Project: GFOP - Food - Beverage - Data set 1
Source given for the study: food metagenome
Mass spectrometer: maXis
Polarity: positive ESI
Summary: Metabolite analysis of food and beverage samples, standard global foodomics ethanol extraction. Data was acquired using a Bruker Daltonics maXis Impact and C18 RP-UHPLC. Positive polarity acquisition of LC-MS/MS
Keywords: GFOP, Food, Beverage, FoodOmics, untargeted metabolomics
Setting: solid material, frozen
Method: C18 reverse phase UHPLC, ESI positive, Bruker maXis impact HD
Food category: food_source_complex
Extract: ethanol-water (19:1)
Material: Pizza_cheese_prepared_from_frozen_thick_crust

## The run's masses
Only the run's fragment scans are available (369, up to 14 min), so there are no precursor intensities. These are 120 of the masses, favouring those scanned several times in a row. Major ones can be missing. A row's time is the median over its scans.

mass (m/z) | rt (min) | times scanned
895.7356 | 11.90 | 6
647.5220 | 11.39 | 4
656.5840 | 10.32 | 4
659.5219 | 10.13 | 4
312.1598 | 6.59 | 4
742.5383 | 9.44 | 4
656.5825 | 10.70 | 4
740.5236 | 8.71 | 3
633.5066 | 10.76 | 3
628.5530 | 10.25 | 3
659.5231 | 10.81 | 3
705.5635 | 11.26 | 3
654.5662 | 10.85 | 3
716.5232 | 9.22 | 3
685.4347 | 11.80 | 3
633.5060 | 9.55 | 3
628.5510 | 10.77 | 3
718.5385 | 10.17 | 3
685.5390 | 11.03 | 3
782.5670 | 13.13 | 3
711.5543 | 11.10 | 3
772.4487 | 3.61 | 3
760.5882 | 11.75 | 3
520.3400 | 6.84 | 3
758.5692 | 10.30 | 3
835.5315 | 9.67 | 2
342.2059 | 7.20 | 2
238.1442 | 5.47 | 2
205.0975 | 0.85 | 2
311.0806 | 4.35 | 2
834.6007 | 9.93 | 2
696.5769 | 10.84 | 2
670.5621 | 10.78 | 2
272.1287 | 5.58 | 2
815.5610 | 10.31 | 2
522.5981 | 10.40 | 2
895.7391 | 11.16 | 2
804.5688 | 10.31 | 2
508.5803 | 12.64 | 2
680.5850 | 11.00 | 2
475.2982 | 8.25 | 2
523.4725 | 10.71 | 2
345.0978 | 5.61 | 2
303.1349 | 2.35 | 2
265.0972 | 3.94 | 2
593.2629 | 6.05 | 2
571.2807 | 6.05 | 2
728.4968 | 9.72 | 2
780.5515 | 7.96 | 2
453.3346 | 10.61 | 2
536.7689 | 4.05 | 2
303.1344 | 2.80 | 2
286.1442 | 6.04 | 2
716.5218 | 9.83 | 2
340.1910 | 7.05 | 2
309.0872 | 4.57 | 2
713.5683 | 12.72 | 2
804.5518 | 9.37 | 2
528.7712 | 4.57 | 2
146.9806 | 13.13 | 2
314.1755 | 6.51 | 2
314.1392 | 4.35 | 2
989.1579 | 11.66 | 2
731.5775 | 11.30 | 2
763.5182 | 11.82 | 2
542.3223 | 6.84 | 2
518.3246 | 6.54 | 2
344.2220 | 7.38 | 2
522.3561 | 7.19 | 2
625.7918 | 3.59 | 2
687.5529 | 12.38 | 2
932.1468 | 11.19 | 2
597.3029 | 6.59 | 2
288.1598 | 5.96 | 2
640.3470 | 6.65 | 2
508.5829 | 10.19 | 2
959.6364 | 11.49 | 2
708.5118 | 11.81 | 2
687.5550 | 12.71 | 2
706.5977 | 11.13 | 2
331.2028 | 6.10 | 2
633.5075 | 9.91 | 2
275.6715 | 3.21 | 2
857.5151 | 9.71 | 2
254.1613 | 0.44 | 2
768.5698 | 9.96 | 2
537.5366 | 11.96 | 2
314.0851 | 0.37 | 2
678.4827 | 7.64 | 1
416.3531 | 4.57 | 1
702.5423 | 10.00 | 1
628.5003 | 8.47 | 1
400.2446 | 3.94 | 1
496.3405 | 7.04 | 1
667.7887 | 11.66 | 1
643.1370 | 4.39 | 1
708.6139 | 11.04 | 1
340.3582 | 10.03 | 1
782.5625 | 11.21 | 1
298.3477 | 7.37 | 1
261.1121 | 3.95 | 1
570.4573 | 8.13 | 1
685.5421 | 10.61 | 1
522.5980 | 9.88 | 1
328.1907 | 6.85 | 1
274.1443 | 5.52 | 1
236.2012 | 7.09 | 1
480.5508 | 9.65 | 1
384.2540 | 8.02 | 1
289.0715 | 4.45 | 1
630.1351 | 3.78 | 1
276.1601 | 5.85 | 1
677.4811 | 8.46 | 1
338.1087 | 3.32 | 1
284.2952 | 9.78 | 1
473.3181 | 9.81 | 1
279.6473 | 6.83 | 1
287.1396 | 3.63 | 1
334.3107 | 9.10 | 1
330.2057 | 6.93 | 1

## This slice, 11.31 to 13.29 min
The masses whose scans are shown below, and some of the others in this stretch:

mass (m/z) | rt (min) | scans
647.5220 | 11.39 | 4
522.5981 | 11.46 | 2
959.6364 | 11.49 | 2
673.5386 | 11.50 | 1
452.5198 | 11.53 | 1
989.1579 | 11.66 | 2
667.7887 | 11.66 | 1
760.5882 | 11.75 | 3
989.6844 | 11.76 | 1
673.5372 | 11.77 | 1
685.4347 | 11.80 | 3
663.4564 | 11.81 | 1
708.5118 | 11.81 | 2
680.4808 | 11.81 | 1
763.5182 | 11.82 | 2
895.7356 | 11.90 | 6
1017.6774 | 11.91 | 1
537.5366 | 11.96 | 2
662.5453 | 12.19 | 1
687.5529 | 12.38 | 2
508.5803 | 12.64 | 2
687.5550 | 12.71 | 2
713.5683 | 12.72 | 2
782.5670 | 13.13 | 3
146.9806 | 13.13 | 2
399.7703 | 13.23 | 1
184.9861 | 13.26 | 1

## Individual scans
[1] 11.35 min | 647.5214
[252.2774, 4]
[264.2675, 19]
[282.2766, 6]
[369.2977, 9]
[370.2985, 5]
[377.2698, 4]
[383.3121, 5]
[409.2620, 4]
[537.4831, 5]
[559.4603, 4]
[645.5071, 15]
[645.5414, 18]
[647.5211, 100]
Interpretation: Ion formula probably C38H72NaO6+. This scan alone may not settle the call.

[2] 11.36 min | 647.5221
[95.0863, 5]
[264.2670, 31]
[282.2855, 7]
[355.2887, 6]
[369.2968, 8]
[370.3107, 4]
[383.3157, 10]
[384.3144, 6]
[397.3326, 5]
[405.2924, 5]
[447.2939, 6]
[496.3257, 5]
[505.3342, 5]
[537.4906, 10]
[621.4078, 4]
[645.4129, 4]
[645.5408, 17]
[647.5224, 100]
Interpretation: Ion formula probably C38H72NaO6+. This scan alone may not settle the call.

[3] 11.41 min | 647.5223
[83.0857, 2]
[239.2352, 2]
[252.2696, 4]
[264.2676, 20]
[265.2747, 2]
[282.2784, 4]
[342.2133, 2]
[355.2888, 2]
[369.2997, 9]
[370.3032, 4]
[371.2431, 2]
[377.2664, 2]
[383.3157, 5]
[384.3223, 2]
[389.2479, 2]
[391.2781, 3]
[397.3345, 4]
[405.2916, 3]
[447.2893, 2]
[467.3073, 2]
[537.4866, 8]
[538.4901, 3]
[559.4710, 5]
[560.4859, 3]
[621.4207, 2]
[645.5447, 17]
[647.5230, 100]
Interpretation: Ion formula probably C38H72NaO6+. This scan alone may not settle the call.

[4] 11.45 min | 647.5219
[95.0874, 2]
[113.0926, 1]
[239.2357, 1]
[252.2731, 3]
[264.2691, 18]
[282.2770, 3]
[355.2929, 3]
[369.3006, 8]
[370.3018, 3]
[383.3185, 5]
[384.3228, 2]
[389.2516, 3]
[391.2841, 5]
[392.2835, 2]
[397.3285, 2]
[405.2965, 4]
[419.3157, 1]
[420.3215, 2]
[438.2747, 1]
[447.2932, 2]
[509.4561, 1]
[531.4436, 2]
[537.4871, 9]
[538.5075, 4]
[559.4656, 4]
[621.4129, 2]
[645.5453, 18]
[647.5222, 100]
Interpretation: Composition C38H72NaO6+; not identified further. This scan alone may not settle the call.

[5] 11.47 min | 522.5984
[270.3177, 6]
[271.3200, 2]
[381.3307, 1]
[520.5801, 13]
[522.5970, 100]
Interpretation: Composition C36H76N+; not identified further.

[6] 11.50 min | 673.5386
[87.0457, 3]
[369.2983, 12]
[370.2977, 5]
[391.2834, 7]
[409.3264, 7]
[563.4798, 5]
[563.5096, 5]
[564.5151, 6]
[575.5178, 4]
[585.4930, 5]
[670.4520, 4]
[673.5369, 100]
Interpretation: Ion formula probably C40H74NaO6+.
Fragment ions:
- 673.5369 precursor
- 391.2834 C22H40NaO4+
- 369.2983 C20H42NaO4+

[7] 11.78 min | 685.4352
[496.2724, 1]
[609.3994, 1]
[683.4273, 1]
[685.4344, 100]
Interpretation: Composition C42H63NaO4P+; not identified further. Another ion of the same compound would help confirm this.

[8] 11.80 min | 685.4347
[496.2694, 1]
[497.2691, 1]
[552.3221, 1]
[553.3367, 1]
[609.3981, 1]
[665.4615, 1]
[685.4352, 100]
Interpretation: Ion formula probably C42H63NaO4P+. Another ion of the same compound would help confirm this.

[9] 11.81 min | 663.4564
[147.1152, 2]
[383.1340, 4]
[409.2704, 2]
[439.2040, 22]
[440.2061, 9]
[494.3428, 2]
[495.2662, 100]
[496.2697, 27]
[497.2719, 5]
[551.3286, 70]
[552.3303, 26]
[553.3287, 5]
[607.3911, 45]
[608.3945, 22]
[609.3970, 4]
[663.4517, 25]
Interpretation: C42H63O4P, seen as [M+H]+. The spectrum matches Tris(2,4-di-tert-butylphenyl)phosphate, CC(C)(C)c1ccc(OP(=O)(Oc2ccc(C(C)(C)C)cc2C(C)(C)C)Oc2ccc(C(C)(C)C)cc2C(C)(C)C)c(C(C)(C)C)c1 (MSI level 2). (Organic acids and derivatives > Organic phosphoric acids and derivatives).
Fragment ions:
- 663.4517 precursor
- 607.3911 C38H56O4P+
- 551.3286 C34H48O4P+
- 495.2662 C30H40O4P+
- 439.2040 C26H32O4P+

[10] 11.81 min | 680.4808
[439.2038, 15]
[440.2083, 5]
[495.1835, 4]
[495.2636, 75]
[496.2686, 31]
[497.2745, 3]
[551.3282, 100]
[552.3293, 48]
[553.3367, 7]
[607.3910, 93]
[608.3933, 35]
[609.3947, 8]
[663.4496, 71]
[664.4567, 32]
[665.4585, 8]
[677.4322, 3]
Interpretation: Elutes with scan 9, and together they fit one molecule, C42H63O4P, as [M+H]+ there and [M+NH4]+ here. So this ion is probably C42H67NO4P+.

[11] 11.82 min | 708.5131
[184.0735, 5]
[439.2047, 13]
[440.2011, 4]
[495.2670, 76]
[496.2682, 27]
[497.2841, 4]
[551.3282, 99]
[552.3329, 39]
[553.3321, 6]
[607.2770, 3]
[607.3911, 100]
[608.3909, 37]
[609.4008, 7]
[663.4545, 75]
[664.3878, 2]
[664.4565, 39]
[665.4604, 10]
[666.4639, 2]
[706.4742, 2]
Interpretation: Precursor loses C2H7N to 663.4545. Tentative formulas, best first: C44H71NO4P+, score 0.10. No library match.

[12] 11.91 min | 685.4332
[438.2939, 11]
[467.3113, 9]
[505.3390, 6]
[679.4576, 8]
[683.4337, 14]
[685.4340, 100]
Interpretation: Ion formula probably C42H63NaO4P+. Another ion of the same compound would help confirm this.

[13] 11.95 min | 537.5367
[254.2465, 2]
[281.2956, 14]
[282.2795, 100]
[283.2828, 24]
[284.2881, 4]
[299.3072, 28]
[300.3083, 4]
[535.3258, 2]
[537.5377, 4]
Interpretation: Tentatively N-[2-(hexadecanoylamino)ethyl]hexadecanamide, CCCCCCCCCCCCCCCC(=O)NCCNC(=O)CCCCCCCCCCCCCCC or a related isomer (C34H68N2O2, [M+H]+). Likely class: Fatty Acyls.
Fragment ions:
- 537.5377 precursor
- 299.3072 C18H39N2O+
- 282.2795 C18H36NO+
- 281.2956 C18H37N2+

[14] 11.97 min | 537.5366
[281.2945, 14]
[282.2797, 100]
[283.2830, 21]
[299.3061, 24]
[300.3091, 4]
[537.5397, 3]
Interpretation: Tentatively N-[2-(hexadecanoylamino)ethyl]hexadecanamide, CCCCCCCCCCCCCCCC(=O)NCCNC(=O)CCCCCCCCCCCCCCC or a related isomer (C34H68N2O2, [M+H]+). Likely class: Fatty Acyls.
Fragment ions:
- 537.5397 precursor
- 299.3061 C18H39N2O+
- 282.2797 C18H36NO+

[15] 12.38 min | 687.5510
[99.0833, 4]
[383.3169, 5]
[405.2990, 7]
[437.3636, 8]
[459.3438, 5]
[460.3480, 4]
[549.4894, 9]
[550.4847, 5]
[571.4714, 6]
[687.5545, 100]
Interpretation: Ion C41H76NaO6+, likely [M+Na]+ of C41H76O6; structure open. This scan alone may not settle the call.
Fragment ions:
- 687.5545 precursor
- 571.4714 C35H64NaO4+
- 459.3438 C27H48NaO4+
- 405.2990 C23H42NaO4+
- 383.3169 C23H43O4+

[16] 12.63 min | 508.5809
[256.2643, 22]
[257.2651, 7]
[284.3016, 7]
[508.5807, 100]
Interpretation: Ion formula probably C35H74N+. This scan alone may not settle the call.

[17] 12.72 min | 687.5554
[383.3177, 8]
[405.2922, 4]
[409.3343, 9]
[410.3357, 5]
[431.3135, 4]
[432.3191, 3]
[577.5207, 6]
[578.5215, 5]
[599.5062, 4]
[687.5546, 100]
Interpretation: Ion C41H76NaO6+, likely [M+Na]+ of C41H76O6; structure open. Likely class: Glycerolipids.
Fragment ions:
- 687.5546 precursor
- 431.3135 C25H44NaO4+
- 409.3343 C25H45O4+
- 383.3177 C23H43O4+

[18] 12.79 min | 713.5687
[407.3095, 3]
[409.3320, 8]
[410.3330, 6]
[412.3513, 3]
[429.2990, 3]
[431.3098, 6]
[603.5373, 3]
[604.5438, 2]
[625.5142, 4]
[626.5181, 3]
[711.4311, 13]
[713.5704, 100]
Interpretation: Composition C43H78NaO6+; not identified further. This scan alone may not settle the call.

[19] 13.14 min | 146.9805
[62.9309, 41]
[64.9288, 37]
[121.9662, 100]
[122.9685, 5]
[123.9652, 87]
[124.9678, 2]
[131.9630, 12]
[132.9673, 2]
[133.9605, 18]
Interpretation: Reads as inorganic or metal-containing ion.

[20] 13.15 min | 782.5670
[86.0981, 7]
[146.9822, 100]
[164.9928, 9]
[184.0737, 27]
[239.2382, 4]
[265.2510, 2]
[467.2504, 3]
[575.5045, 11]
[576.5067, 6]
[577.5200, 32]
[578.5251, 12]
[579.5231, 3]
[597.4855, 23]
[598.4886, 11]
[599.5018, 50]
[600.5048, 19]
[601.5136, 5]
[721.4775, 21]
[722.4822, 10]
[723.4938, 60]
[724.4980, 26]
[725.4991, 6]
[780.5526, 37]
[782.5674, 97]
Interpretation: Probably PC 34:1, C42H82NO8P, as [M+Na]+.
Fragment ions:
- 782.5674 precursor
- 723.4938 C39H73NaO8P+
- 599.5018 C37H68NaO4+
- 239.2382 C16H31O+
- 164.9928 C2H7NaO5P+
- 146.9822 C2H5NaO4P+

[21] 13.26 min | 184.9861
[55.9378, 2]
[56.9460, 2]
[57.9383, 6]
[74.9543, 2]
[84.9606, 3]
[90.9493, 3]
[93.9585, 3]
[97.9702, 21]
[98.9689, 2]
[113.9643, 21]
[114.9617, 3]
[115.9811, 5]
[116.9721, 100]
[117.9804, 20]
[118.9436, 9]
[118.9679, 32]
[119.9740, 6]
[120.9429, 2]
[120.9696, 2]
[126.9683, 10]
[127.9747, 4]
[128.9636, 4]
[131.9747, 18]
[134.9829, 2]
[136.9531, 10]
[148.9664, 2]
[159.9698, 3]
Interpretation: Reads as inorganic or metal-containing ion.

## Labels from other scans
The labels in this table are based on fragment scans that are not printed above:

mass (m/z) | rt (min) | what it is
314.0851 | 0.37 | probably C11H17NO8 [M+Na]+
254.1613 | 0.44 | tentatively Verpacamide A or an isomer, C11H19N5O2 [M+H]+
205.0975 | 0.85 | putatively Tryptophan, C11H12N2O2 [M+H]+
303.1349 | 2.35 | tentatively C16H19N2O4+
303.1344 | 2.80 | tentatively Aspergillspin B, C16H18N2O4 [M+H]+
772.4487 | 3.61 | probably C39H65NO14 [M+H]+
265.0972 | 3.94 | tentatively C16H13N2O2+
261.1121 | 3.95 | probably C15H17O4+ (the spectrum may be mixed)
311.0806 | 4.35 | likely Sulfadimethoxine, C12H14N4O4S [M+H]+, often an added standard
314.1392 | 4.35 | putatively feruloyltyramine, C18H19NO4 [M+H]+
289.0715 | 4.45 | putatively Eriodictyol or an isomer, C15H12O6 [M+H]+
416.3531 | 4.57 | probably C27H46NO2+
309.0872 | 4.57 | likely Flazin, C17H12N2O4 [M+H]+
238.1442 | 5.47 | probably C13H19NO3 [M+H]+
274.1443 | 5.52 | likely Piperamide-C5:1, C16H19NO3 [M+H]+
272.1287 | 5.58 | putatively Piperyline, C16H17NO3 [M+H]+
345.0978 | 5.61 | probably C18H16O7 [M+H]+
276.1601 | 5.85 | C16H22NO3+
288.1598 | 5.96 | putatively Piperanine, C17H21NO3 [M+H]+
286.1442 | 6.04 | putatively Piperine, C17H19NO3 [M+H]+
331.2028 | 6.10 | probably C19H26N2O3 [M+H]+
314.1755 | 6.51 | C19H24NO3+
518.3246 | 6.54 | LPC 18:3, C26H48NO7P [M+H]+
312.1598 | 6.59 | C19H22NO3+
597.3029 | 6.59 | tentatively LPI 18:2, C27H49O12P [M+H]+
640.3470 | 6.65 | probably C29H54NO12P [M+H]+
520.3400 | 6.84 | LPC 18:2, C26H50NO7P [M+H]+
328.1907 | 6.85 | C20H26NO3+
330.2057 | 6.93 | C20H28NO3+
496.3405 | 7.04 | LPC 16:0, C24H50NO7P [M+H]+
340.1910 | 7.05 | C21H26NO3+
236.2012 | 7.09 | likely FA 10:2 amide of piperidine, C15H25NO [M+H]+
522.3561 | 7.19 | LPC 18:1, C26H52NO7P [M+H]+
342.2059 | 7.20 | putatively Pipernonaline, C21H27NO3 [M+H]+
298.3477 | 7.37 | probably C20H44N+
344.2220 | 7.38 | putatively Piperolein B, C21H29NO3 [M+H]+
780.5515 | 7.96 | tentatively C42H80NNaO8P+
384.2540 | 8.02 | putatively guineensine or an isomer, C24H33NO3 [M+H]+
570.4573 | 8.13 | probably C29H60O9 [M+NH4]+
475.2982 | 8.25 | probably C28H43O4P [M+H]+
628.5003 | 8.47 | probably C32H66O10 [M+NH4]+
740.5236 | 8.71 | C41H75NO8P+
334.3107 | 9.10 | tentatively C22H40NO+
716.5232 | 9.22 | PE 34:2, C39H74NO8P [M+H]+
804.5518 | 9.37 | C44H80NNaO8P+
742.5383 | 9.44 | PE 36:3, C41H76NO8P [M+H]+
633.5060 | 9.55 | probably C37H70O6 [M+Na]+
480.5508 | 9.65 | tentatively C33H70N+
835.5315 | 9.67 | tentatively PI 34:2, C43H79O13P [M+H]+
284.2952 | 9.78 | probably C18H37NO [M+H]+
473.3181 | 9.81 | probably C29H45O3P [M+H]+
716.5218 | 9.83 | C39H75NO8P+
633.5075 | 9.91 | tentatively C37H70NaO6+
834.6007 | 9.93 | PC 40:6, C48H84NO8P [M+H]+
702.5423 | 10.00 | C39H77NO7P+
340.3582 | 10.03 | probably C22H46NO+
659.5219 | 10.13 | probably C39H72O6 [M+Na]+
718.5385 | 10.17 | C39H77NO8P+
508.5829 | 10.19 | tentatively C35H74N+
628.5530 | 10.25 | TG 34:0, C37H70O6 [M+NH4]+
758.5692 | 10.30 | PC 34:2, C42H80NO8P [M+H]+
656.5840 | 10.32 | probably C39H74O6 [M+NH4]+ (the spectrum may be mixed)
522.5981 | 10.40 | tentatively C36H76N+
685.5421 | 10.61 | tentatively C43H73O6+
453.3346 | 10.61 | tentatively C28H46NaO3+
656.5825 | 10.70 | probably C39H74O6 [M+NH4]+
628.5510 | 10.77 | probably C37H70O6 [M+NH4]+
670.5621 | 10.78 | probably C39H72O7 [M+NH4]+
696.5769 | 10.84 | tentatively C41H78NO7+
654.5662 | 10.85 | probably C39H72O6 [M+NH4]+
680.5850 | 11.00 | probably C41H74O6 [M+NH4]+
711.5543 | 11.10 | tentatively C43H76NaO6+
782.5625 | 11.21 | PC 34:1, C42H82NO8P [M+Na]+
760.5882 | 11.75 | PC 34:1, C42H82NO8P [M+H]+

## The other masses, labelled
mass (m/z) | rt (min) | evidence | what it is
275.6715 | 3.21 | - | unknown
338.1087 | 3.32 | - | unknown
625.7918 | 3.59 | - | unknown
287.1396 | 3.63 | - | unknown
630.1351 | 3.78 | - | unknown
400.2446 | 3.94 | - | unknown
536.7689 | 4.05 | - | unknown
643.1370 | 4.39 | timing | probably [2M+Na]+ of the molecule that gives 311.0806 (likely Sulfadimethoxine), often an added standard
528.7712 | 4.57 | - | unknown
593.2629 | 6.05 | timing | probably [2M+Na]+ of the molecule that gives 286.1442 (putatively Piperine)
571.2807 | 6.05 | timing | probably [2M+H]+ of the molecule that gives 286.1442 (putatively Piperine)
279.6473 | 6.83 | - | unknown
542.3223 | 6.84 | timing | probably [M+Na]+ of the molecule that gives 520.3400 (LPC 18:2)
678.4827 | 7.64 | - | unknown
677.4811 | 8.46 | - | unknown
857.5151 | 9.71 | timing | probably [M+Na]+ of the molecule that gives 835.5315 (tentatively PI 34:2)
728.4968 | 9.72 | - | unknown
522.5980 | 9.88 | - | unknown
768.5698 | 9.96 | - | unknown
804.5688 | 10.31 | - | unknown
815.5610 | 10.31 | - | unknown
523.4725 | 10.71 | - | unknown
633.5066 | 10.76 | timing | probably [M+Na]+ of the molecule that gives 628.5510 (C37H70O6)
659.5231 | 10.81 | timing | probably [M+Na]+ of the molecule that gives 654.5662 (C39H72O6)
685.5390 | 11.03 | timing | probably [M+Na]+ of the molecule that gives 680.5850 (C41H74O6)
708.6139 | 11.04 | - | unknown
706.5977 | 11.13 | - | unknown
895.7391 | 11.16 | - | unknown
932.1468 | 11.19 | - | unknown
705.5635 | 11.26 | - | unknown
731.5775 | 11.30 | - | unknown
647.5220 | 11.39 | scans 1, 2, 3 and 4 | tentatively C38H72NaO6+
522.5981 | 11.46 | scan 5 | probably C36H76N+
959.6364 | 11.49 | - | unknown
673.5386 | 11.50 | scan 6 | tentatively C40H74NaO6+
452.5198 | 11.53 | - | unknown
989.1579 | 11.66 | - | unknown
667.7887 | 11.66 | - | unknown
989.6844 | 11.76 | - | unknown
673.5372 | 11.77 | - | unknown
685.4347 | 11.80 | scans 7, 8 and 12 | probably C42H63NaO4P+
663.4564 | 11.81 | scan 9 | putatively Tris(2,4-di-tert-butylphenyl)phosphate, C42H63O4P [M+H]+, usually a lab contaminant
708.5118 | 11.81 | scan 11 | unknown
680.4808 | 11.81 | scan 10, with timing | probably [M+NH4]+ of the molecule that gives 663.4564 (putatively Tris(2,4-di-tert-butylphenyl)phosphate), usually a lab contaminant
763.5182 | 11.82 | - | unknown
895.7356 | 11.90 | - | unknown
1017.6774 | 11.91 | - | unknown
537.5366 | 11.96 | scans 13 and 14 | tentatively N-[2-(hexadecanoylamino)ethyl]hexadecanamide or an isomer, C34H68N2O2 [M+H]+, usually a lab contaminant
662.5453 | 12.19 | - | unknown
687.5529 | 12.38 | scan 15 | probably C41H76O6 [M+Na]+
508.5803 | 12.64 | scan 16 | tentatively C35H74N+
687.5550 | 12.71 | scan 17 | probably C41H76O6 [M+Na]+
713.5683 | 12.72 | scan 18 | probably C43H78NaO6+
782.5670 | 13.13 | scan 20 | likely PC 34:1, C42H82NO8P [M+Na]+
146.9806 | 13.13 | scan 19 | probably an inorganic or metal-containing ion
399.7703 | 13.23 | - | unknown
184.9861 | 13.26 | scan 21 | probably an inorganic or metal-containing ion

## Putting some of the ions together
- At 4.35 min, 2 masses probably come from one molecule, likely Sulfadimethoxine (C12H14N4O4S), often an added standard: 311.0806 [M+H]+ and 643.1370 [2M+Na]+.
- At 6.04 min, 3 masses probably come from one molecule, putatively Piperine (C17H19NO3): 286.1442 [M+H]+, 571.2807 [2M+H]+ and 593.2629 [2M+Na]+.
- At 6.84 min, 2 masses probably come from one molecule, LPC 18:2 (C26H50NO7P): 520.3400 [M+H]+ and 542.3223 [M+Na]+.
- At 9.67 min, 2 masses probably come from one molecule, tentatively PI 34:2 (C43H79O13P): 835.5315 [M+H]+ and 857.5151 [M+Na]+.
- At 10.77 min, 2 masses probably come from one molecule, C37H70O6: 628.5510 [M+NH4]+ and 633.5066 [M+Na]+.
- At 10.85 min, 2 masses probably come from one molecule, C39H72O6: 654.5662 [M+NH4]+ and 659.5231 [M+Na]+.
- At 11.00 min, 2 masses probably come from one molecule, C41H74O6: 680.5850 [M+NH4]+ and 685.5390 [M+Na]+.
- At 11.81 min, 2 masses probably come from one molecule, putatively Tris(2,4-di-tert-butylphenyl)phosphate (C42H63O4P), usually a lab contaminant: 663.4564 [M+H]+ and 680.4808 [M+NH4]+.